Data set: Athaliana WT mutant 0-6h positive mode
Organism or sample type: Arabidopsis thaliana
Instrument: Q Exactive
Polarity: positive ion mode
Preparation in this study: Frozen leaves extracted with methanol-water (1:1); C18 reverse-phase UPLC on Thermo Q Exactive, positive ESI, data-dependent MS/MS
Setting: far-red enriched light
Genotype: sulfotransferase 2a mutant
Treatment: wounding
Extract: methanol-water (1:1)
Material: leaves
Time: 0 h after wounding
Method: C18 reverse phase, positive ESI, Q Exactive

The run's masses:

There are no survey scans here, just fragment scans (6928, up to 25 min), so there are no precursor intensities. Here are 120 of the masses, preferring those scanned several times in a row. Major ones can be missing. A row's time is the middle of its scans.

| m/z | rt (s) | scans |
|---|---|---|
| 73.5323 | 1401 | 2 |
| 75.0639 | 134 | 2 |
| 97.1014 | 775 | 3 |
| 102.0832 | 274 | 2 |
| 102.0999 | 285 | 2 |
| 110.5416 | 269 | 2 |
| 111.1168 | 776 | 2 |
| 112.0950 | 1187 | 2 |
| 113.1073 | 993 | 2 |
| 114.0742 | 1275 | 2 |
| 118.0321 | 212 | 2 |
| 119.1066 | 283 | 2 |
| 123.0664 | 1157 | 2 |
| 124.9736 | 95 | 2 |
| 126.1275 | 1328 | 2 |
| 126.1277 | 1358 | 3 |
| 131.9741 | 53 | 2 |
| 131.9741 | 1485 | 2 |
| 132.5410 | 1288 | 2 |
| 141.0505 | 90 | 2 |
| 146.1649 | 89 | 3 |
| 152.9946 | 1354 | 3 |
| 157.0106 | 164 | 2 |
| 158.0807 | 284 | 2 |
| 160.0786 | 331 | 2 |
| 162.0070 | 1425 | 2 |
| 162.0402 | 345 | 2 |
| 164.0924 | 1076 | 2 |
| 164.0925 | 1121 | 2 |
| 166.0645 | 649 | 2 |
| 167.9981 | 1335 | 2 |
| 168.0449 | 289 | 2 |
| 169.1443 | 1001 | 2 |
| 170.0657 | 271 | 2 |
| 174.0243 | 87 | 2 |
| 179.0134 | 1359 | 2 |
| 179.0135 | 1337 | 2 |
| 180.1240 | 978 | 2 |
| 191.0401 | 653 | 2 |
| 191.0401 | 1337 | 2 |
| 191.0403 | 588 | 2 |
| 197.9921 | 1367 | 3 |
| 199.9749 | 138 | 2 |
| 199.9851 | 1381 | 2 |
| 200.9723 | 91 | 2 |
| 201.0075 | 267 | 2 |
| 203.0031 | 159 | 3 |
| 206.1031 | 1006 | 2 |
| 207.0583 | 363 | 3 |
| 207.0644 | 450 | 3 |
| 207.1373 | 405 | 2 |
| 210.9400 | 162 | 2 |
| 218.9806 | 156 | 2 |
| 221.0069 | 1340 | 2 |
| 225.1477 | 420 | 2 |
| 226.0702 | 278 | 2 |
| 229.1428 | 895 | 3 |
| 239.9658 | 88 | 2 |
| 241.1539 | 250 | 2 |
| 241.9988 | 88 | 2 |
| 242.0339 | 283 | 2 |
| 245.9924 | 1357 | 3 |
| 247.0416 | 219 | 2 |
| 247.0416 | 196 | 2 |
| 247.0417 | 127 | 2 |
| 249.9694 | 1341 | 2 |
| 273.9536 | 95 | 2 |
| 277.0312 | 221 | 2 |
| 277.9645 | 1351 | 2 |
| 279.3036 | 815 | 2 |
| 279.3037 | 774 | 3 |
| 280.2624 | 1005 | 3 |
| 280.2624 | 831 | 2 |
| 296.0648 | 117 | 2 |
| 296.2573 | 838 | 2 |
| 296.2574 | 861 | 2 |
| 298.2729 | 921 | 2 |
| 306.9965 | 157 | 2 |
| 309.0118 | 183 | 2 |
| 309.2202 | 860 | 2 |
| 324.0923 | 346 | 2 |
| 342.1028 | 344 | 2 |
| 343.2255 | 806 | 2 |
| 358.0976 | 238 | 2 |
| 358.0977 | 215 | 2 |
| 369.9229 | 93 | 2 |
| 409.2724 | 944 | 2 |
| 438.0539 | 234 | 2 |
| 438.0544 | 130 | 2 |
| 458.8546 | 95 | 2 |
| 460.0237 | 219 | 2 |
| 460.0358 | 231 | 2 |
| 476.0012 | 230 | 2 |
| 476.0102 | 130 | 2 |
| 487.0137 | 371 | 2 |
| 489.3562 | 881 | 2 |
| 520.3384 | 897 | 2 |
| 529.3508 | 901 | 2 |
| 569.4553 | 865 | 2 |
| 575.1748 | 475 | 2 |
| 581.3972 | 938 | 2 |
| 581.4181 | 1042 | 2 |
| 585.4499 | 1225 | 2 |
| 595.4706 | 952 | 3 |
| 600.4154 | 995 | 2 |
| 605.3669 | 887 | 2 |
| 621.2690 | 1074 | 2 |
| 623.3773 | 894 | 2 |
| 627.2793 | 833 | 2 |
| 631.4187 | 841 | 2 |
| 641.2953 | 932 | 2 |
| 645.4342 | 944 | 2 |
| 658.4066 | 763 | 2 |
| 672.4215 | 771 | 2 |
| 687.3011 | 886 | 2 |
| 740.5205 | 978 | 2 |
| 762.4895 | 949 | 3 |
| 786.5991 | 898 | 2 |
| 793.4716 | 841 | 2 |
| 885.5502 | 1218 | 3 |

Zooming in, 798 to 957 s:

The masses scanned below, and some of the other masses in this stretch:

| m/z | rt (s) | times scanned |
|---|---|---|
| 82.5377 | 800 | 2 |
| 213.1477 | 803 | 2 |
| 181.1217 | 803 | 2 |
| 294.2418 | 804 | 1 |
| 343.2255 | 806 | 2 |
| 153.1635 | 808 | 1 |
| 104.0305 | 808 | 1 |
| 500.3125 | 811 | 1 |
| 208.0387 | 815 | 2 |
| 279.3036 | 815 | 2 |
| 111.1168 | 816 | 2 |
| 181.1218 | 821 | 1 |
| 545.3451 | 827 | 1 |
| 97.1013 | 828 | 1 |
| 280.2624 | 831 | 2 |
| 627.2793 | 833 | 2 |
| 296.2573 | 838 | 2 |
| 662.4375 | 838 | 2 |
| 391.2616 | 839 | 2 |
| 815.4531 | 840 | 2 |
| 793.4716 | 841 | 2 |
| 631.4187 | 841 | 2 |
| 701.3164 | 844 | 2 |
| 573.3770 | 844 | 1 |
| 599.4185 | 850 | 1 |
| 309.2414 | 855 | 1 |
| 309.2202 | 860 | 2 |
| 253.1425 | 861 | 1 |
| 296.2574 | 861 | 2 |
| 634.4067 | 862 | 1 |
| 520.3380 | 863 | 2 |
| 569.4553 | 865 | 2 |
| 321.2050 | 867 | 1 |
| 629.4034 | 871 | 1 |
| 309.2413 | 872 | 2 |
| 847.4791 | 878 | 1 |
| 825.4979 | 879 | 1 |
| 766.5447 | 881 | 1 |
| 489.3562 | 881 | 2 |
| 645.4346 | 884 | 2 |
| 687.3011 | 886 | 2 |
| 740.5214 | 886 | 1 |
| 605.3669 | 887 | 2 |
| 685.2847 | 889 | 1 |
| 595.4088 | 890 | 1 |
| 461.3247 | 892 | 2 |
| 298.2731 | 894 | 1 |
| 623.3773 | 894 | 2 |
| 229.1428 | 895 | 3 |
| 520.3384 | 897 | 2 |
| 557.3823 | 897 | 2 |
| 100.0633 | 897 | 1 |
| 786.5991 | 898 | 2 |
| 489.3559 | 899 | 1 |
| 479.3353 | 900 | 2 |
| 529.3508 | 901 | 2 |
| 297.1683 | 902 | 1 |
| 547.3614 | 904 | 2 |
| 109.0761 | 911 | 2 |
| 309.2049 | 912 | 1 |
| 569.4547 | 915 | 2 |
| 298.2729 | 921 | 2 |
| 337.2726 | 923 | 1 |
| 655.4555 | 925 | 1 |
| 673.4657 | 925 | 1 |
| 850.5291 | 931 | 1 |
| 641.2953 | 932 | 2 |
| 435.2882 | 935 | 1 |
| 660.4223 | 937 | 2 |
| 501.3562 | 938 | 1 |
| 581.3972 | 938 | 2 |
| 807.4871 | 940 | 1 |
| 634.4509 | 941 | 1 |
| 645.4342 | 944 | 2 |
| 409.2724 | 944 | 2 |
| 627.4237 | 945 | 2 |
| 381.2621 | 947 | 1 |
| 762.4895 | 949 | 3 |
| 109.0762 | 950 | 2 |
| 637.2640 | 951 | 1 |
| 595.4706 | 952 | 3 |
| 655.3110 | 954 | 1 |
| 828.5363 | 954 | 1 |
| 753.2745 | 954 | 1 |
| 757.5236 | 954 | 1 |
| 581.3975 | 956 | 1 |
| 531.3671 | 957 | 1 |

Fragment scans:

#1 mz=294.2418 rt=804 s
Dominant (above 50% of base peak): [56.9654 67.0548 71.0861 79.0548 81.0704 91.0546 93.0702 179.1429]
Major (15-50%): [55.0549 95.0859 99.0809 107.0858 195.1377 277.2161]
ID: Composition C18H32NO2+; not identified further. Estimated probability 0.90.
Fragment ions: 277.2161 = C18H29O2+ loss of NH3; 195.1377 = C12H19O2+ loss of C6H13N; 179.1429 = C12H19O+ loss of C6H13NO; 107.0858 = C8H11+ loss of C10H21NO2; 99.0809 = C6H11O+ loss of C12H21NO; 95.0859 = C7H11+ loss of C11H21NO2; 93.0702 = C7H9+; 91.0546 = C7H7+; 81.0704 = C6H9+; 79.0548 = C6H7+; 71.0861 = C5H11+; 67.0548 = C5H7+; 55.0549 = C4H7+

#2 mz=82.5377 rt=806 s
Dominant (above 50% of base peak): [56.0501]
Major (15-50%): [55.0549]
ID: No formula scored well. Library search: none.

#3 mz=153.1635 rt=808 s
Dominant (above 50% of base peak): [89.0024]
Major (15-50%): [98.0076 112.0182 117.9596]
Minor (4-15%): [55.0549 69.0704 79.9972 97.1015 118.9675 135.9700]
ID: Best ion formula, uncertain: C11H21+. The call may need more than this one scan. Some main peaks are unassigned, so the spectrum may be mixed.

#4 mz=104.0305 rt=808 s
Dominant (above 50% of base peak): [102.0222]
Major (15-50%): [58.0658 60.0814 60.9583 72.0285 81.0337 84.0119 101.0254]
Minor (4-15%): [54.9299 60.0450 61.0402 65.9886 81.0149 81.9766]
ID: No formula scored well. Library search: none.

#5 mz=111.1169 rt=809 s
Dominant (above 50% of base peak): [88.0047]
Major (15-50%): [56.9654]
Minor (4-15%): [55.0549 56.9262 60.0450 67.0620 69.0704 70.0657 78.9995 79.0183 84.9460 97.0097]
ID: Best ion formula, uncertain: C8H15+. The call may need more than this one scan. Some main peaks are unassigned, so the spectrum may be mixed.

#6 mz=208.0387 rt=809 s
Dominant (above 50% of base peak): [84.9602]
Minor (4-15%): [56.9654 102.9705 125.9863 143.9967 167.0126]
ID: Likely inorganic or metal-containing ion. Estimated probability 0.80.

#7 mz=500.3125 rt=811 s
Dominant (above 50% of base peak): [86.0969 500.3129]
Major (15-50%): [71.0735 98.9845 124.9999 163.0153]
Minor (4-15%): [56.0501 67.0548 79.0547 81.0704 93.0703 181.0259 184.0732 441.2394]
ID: Tentatively the lipid LPC 18:3 (C26H48NO7P, [M+H-H2O]+). Estimated probability 0.51.
Fragment ions: 500.3129 = C26H47NO6P+ (precursor); 441.2394 = C23H38O6P+ loss of C3H9N; 184.0732 = C5H15NO4P+; 181.0259 = C5H10O5P+; 163.0153 = C5H8O4P+; 124.9999 = C2H6O4P+; 98.9845 = H4O4P+; 93.0703 = C7H9+; 86.0969 = C5H12N+; 81.0704 = C6H9+; 79.0547 = C6H7+; 67.0548 = C5H7+; 56.0501 = C3H6N+

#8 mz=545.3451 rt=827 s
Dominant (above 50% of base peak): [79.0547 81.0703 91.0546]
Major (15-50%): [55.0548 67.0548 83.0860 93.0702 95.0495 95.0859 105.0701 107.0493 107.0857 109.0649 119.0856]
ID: Composition C32H49O7+; not identified further. Estimated probability 0.91.
Fragment ions: 119.0856 = C9H11+; 109.0649 = C7H9O+; 107.0857 = C8H11+; 107.0493 = C7H7O+; 105.0701 = C8H9+; 95.0859 = C7H11+; 95.0495 = C6H7O+; 93.0702 = C7H9+; 91.0546 = C7H7+; 83.0860 = C6H11+; 81.0703 = C6H9+; 79.0547 = C6H7+; 67.0548 = C5H7+; 55.0548 = C4H7+

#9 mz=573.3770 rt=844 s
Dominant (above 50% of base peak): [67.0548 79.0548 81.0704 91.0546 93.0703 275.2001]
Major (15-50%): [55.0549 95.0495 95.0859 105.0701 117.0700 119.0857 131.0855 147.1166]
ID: Composition C34H53O7+; not identified further. Estimated probability 0.95.
Fragment ions: 275.2001 = C18H27O2+; 147.1166 = C11H15+; 131.0855 = C10H11+; 119.0857 = C9H11+; 117.0700 = C9H9+; 105.0701 = C8H9+; 95.0859 = C7H11+; 95.0495 = C6H7O+; 93.0703 = C7H9+; 91.0546 = C7H7+; 81.0704 = C6H9+; 79.0548 = C6H7+; 67.0548 = C5H7+; 55.0549 = C4H7+

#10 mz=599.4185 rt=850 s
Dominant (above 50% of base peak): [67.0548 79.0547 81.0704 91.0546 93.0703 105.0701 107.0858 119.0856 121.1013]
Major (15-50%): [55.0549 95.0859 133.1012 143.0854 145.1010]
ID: Low-mass fragments fit 145.1010 C11H13+, 143.0854 C11H11+, 133.1012 C10H13+, 121.1013 C9H13+, 119.0856 C9H11+, 107.0858 C8H11+, 105.0701 C8H9+, 95.0859 C7H11+, 93.0703 C7H9+, 91.0546 C7H7+, 81.0704 C6H9+, 79.0547 C6H7+, 67.0548 C5H7+, 55.0549 C4H7+. Formula candidates: C39H55N2O3+ 0.36. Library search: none.

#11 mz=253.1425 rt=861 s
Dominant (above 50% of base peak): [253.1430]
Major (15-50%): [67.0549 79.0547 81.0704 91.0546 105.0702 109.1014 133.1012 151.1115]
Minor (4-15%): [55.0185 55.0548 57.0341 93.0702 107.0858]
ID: Level 3: related to the [M+H]+ ion of Jasmonic acid, CCC=CCC1C(=O)CCC1CC(=O)O, with +C2H2O (+42.0106 Da). (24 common, 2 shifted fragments) So [M+H]+ of C14H20O4. Treat the relationship as a lead only.
Fragment ions: 253.1430 = C14H21O4+ (precursor); 151.1115 = C10H15O+ loss of C4H6O3; 133.1012 = C10H13+ loss of C4H8O4; 109.1014 = C8H13+ loss of C6H8O4; 107.0858 = C8H11+ loss of C6H10O4; 105.0702 = C8H9+ loss of C6H12O4; 93.0702 = C7H9+ loss of C7H12O4; 91.0546 = C7H7+ loss of C7H14O4; 81.0704 = C6H9+ loss of C8H12O4; 79.0547 = C6H7+ loss of C8H14O4; 67.0549 = C5H7+ loss of C9H14O4; 57.0341 = C3H5O+ loss of C11H16O3; 55.0548 = C4H7+ loss of C10H14O4; 55.0185 = C3H3O+ loss of C11H18O3

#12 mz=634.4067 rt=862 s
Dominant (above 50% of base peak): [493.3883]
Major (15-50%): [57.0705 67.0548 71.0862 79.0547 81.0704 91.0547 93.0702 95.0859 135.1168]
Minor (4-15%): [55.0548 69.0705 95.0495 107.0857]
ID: Composition C32H61NO9P+; not identified further. Estimated probability 0.99. Likely class: Glycerophospholipids.
Fragment ions: 493.3883 = C30H53O5+ loss of C2H8NO4P; 135.1168 = C10H15+; 107.0857 = C8H11+; 95.0859 = C7H11+; 95.0495 = C6H7O+; 93.0702 = C7H9+; 91.0547 = C7H7+; 81.0704 = C6H9+; 79.0547 = C6H7+; 71.0862 = C5H11+; 69.0705 = C5H9+; 67.0548 = C5H7+; 57.0705 = C4H9+; 55.0548 = C4H7+

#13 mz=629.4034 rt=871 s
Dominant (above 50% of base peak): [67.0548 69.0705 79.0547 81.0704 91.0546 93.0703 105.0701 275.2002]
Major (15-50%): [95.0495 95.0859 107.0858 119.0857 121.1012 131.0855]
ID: Likely formula C37H56O8 ([M+H]+, ion C37H57O8+). Estimated probability 0.75.
Fragment ions: 275.2002 = C18H27O2+; 131.0855 = C10H11+; 121.1012 = C9H13+; 119.0857 = C9H11+; 107.0858 = C8H11+; 105.0701 = C8H9+; 95.0859 = C7H11+; 95.0495 = C6H7O+; 93.0703 = C7H9+; 91.0546 = C7H7+; 81.0704 = C6H9+; 79.0547 = C6H7+; 69.0705 = C5H9+; 67.0548 = C5H7+

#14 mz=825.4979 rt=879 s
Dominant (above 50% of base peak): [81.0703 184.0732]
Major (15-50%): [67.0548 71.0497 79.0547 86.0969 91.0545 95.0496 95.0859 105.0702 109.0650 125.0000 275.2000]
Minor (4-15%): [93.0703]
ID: Low-mass fragments fit 109.0650 C7H9O+, 105.0702 C8H9+, 95.0859 C7H11+, 95.0496 C6H7O+, 93.0703 C7H9+, 91.0545 C7H7+, 86.0969 C5H12N+, 81.0703 C6H9+, 79.0547 C6H7+, 71.0497 C4H7O+, 67.0548 C5H7+. No formula scored well. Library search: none.

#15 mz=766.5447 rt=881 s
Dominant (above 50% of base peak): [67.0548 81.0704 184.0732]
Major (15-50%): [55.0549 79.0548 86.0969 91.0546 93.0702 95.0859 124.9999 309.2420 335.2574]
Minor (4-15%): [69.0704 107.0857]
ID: Level 4: C43H76NO10+.
Fragment ions: 309.2420 = C19H33O3+; 107.0857 = C8H11+; 95.0859 = C7H11+; 93.0702 = C7H9+; 91.0546 = C7H7+; 86.0969 = C5H12N+; 81.0704 = C6H9+; 79.0548 = C6H7+; 69.0704 = C5H9+; 67.0548 = C5H7+; 55.0549 = C4H7+

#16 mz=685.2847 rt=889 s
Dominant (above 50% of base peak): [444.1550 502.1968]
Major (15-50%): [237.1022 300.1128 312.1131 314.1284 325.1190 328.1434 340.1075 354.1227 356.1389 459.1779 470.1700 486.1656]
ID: Formula candidates: C37H41N4O9+ 0.09. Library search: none.

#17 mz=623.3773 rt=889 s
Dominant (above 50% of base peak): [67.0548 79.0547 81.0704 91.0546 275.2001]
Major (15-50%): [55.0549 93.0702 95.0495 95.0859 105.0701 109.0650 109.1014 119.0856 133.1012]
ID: Best ion formula, uncertain: C34H55O10+. Estimated probability 0.56.
Fragment ions: 133.1012 = C10H13+; 119.0856 = C9H11+; 109.1014 = C8H13+; 109.0650 = C7H9O+; 105.0701 = C8H9+; 95.0859 = C7H11+; 95.0495 = C6H7O+; 93.0702 = C7H9+; 91.0546 = C7H7+; 81.0704 = C6H9+; 79.0547 = C6H7+; 67.0548 = C5H7+; 55.0549 = C4H7+

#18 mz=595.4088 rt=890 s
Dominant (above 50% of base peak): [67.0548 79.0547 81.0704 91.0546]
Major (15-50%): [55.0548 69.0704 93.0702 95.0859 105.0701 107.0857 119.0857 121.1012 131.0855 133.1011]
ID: Best ion formula, uncertain: C36H55N2O5+. Estimated probability 0.70.
Fragment ions: 133.1011 = C10H13+; 131.0855 = C10H11+; 121.1012 = C9H13+; 119.0857 = C9H11+; 107.0857 = C8H11+; 105.0701 = C8H9+; 95.0859 = C7H11+; 93.0702 = C7H9+; 91.0546 = C7H7+; 81.0704 = C6H9+; 79.0547 = C6H7+; 69.0704 = C5H9+; 67.0548 = C5H7+; 55.0548 = C4H7+

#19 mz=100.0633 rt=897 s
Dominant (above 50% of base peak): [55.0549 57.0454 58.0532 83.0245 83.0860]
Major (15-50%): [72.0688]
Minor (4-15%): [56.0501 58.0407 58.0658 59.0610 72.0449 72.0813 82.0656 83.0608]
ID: Neutral losses: CO to 72.0688, C2H2O to 58.0532. Low-mass fragments fit 83.0608 C4H7N2+, 72.0449 C3H6NO+, 59.0610 C2H7N2+, 58.0658 C3H8N+, 57.0454 C2H5N2+, 56.0501 C3H6N+, 55.0549 C4H7+. No formula scored well. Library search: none.

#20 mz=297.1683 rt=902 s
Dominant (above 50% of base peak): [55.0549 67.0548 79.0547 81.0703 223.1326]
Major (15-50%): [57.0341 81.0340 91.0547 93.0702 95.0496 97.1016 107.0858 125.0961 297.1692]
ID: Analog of 1,5,9-trihydroxy-5,7,7-trimethyl-4,5a,6,8,8a,9-hexahydro-1H-azuleno[5,6-c]furan-3-one (CC1(C)CC2C(O)C3=C(CC(C)(O)C2C1)C(=O)OC3O); mass difference +14.0157, +CH2. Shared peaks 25, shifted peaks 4. Ion C16H25O5+, neutral C16H24O5. The scaffold is a hypothesis.
Fragment ions: 297.1692 = C16H25O5+ (precursor); 107.0858 = C8H11+ loss of C8H14O5; 97.1016 = C7H13+; 95.0496 = C6H7O+; 93.0702 = C7H9+; 91.0547 = C7H7+; 81.0703 = C6H9+; 79.0547 = C6H7+; 67.0548 = C5H7+; 57.0341 = C3H5O+; 55.0549 = C4H7+

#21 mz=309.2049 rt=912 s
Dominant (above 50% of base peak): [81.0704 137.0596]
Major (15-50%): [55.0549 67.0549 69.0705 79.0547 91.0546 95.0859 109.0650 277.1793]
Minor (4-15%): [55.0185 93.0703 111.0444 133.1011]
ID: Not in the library, but it fragments like FA 18:4 offset by +31.9898 = +O2. (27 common, 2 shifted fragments) Ion C18H29O4+, neutral C18H28O4. Treat the relationship as a lead only.
Fragment ions: 137.0596 = C8H9O2+ loss of C10H20O2; 133.1011 = C10H13+ loss of C8H16O4; 111.0444 = C6H7O2+ loss of C12H22O2; 109.0650 = C7H9O+; 95.0859 = C7H11+; 93.0703 = C7H9+; 91.0546 = C7H7+; 81.0704 = C6H9+; 79.0547 = C6H7+; 69.0705 = C5H9+; 67.0549 = C5H7+; 55.0549 = C4H7+; 55.0185 = C3H3O+

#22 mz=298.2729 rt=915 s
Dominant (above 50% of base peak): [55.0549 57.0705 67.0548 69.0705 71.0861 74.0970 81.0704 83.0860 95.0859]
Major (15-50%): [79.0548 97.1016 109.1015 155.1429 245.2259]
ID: Likely formula C18H35NO2 ([M+H]+, ion C18H36NO2+). Estimated probability 0.71.
Fragment ions: 155.1429 = C10H19O+ loss of C8H17NO; 109.1015 = C8H13+ loss of C10H23NO2; 97.1016 = C7H13+; 95.0859 = C7H11+; 83.0860 = C6H11+; 81.0704 = C6H9+; 79.0548 = C6H7+; 74.0970 = C4H12N+; 71.0861 = C5H11+; 69.0705 = C5H9+; 67.0548 = C5H7+; 57.0705 = C4H9+; 55.0549 = C4H7+

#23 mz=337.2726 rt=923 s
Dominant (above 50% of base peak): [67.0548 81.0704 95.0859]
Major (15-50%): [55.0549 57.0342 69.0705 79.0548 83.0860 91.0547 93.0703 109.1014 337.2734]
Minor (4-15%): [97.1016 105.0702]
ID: Composition C21H37O3+; not identified further. Estimated probability 1.00.
Fragment ions: 337.2734 = C21H37O3+ (precursor); 109.1014 = C8H13+; 105.0702 = C8H9+; 97.1016 = C7H13+; 95.0859 = C7H11+; 93.0703 = C7H9+; 91.0547 = C7H7+; 83.0860 = C6H11+; 81.0704 = C6H9+; 79.0548 = C6H7+; 69.0705 = C5H9+; 67.0548 = C5H7+; 57.0342 = C3H5O+; 55.0549 = C4H7+

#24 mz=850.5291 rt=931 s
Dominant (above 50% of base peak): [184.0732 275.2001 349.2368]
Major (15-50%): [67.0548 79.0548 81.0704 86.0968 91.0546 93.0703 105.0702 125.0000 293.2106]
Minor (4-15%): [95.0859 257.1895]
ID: Low-mass fragments fit 105.0702 C8H9+, 95.0859 C7H11+, 93.0703 C7H9+, 91.0546 C7H7+, 86.0968 C5H12N+, 81.0704 C6H9+, 79.0548 C6H7+, 67.0548 C5H7+. No formula scored well. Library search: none.

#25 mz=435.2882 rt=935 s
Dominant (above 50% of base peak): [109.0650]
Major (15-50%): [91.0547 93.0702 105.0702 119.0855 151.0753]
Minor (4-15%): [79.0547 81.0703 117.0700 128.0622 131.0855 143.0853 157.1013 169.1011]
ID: Best ion formula, uncertain: C29H39O3+. Estimated probability 0.77.
Fragment ions: 169.1011 = C13H13+; 157.1013 = C12H13+; 151.0753 = C9H11O2+; 143.0853 = C11H11+; 131.0855 = C10H11+; 128.0622 = C10H8+•; 119.0855 = C9H11+; 117.0700 = C9H9+; 109.0650 = C7H9O+; 105.0702 = C8H9+; 93.0702 = C7H9+; 91.0547 = C7H7+; 81.0703 = C6H9+; 79.0547 = C6H7+

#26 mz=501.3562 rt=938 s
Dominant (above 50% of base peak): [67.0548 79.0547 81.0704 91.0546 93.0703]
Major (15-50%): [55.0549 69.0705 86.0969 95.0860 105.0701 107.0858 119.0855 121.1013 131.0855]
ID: Precursor ion composition C31H49O5+; no structure assigned.
Fragment ions: 131.0855 = C10H11+; 121.1013 = C9H13+; 119.0855 = C9H11+; 107.0858 = C8H11+; 105.0701 = C8H9+; 95.0860 = C7H11+; 93.0703 = C7H9+; 91.0546 = C7H7+; 81.0704 = C6H9+; 79.0547 = C6H7+; 69.0705 = C5H9+; 67.0548 = C5H7+; 55.0549 = C4H7+

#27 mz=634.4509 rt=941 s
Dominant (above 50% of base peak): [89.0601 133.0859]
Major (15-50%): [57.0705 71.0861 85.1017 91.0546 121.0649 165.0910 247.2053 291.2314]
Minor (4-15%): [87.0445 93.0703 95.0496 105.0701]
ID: Composition C33H64NO10+; not identified further. Estimated probability 1.00.
Fragment ions: 291.2314 = C19H31O2+; 247.2053 = C17H27O+; 165.0910 = C10H13O2+; 133.0859 = C6H13O3+; 121.0649 = C8H9O+; 105.0701 = C8H9+; 95.0496 = C6H7O+; 93.0703 = C7H9+; 91.0546 = C7H7+; 89.0601 = C4H9O2+; 87.0445 = C4H7O2+; 85.1017 = C6H13+; 71.0861 = C5H11+; 57.0705 = C4H9+

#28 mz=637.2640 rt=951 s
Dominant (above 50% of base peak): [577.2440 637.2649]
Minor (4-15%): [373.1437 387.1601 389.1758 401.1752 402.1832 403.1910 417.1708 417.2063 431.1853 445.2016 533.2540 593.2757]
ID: Likely formula C36H36N4O7 ([M+H]+, ion C36H37N4O7+). Estimated probability 0.90. Likely class: Tetrapyrroles and derivatives.
Fragment ions: 637.2649 = C36H37N4O7+ (precursor); 593.2757 = C35H37N4O5+ loss of CO2; 577.2440 = C34H33N4O5+ loss of C2H4O2; 417.2063 = C27H29O4+; 403.1910 = C26H27O4+; 402.1832 = C24H24N3O3+; 401.1752 = C26H25O4+; 373.1437 = C24H21O4+

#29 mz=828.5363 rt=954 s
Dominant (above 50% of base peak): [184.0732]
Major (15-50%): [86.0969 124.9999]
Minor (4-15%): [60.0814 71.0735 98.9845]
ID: Best ion formula, uncertain: C44H79NO11P+. Estimated probability 0.87.
Fragment ions: 184.0732 = C5H15NO4P+; 124.9999 = C2H6O4P+; 98.9845 = H4O4P+; 86.0969 = C5H12N+; 60.0814 = C3H10N+

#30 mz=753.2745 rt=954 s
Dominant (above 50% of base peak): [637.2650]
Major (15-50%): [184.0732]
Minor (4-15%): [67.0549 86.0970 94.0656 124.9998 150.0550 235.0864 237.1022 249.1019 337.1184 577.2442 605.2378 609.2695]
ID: Neutral losses: C6H8O6 to 577.2442. Low-mass fragments fit 94.0656 C6H8N+, 86.0970 C5H12N+, 67.0549 C5H7+. No formula scored well. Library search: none.

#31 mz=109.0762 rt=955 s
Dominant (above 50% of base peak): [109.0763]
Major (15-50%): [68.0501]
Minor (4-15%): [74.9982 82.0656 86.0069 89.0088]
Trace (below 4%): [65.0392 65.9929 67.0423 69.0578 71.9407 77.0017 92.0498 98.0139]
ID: Composition C6H9N2+; not identified further. May be an in-source fragment. Estimated probability 0.94.
Fragment ions: 109.0763 = C6H9N2+ (precursor); 92.0498 = C6H6N+ loss of NH3; 82.0656 = C5H8N+ loss of HCN; 68.0501 = C4H6N+ loss of C2H3N; 65.0392 = C5H5+ loss of CH4N2

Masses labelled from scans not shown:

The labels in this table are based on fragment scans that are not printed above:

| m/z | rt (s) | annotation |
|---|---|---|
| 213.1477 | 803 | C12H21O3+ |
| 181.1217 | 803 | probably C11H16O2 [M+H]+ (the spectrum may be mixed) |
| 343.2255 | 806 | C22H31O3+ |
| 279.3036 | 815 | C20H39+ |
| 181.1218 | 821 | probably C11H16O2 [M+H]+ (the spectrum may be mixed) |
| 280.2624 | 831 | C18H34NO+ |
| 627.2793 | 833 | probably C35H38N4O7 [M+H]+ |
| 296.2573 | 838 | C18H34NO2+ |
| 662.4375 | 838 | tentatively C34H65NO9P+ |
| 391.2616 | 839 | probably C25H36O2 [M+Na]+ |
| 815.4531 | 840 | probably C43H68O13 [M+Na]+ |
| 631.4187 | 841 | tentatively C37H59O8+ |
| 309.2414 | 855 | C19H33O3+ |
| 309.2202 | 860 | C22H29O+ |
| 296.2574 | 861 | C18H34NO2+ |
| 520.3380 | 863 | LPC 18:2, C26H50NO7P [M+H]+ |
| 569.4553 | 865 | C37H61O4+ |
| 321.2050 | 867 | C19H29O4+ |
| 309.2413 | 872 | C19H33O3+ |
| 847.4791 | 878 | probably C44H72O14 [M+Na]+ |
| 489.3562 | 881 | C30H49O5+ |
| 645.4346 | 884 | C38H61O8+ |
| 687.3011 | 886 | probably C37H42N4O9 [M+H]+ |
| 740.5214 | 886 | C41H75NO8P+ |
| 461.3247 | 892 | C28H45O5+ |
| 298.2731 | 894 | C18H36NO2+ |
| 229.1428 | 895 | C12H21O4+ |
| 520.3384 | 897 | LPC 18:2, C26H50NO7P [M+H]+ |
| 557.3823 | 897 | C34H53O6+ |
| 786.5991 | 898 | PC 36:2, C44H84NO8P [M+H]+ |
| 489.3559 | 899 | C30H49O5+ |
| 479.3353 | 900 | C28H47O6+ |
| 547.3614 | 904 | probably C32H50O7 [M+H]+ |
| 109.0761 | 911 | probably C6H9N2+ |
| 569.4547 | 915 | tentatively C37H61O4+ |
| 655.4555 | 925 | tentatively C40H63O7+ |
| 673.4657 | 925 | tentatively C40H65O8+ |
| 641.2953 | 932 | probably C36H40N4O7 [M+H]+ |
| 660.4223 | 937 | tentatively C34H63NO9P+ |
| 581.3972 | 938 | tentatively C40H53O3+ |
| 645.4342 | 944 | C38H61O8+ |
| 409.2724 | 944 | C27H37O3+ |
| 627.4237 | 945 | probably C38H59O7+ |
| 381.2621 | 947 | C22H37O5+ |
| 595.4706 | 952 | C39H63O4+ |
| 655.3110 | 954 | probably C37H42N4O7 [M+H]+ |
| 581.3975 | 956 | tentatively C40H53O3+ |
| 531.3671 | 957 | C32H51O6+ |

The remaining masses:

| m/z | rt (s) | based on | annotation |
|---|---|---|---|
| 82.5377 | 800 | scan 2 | unknown |
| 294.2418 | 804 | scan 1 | C18H32NO2+ |
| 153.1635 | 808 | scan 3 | tentatively C11H21+ (the spectrum may be mixed) |
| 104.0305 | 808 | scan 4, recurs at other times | unknown (perhaps background, or a peak's tail) |
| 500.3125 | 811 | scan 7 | tentatively LPC 18:3, C26H48NO7P [M+H-H2O]+ |
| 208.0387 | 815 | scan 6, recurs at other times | probably an inorganic or metal-containing ion (perhaps background, or a peak's tail) |
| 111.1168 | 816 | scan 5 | tentatively C8H15+ (the spectrum may be mixed) |
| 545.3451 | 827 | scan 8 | C32H49O7+ |
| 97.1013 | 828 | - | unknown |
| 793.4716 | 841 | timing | probably [M+H]+ of the molecule that gives 815.4531 (C43H68O13) |
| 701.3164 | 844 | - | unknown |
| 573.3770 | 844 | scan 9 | C34H53O7+ |
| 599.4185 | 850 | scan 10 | unknown |
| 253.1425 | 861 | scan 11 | probably C14H20O4 [M+H]+ |
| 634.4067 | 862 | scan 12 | C32H61NO9P+ |
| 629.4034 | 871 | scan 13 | probably C37H56O8 [M+H]+ |
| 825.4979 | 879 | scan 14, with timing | probably [M+H]+ of the molecule that gives 847.4791 (C44H72O14) |
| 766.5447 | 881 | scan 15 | C43H76NO10+ |
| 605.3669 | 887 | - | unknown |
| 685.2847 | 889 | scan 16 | unknown |
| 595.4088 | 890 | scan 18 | tentatively C36H55N2O5+ |
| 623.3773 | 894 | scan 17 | tentatively C34H55O10+ |
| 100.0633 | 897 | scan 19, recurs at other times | unknown (perhaps background, or a peak's tail) |
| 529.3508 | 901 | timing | probably [M+H-H2O]+ of the molecule that gives 547.3614 (C32H50O7) |
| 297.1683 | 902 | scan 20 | C16H25O5+ |
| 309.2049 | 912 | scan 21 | C18H29O4+ |
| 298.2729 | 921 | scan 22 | probably C18H35NO2 [M+H]+ |
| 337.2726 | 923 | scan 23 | C21H37O3+ |
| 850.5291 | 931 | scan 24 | unknown |
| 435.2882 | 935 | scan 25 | tentatively C29H39O3+ |
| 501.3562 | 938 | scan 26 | C31H49O5+ |
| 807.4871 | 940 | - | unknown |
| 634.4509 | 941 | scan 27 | C33H64NO10+, in a PEG-type series, so probably a contaminant |
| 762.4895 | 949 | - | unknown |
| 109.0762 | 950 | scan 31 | probably C6H9N2+ |
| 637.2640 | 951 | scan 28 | probably C36H36N4O7 [M+H]+ |
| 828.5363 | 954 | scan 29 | tentatively C44H79NO11P+ |
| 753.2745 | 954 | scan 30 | unknown |
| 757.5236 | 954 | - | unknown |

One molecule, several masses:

- At 840 s, 2 masses probably come from one molecule, C43H68O13: 815.4531 [M+Na]+ and 793.4716 [M+H]+.
- At 878 s, 2 masses probably come from one molecule, C44H72O14: 847.4791 [M+Na]+ and 825.4979 [M+H]+.
- At 904 s, 2 masses probably come from one molecule, C32H50O7: 547.3614 [M+H]+ and 529.3508 [M+H-H2O]+.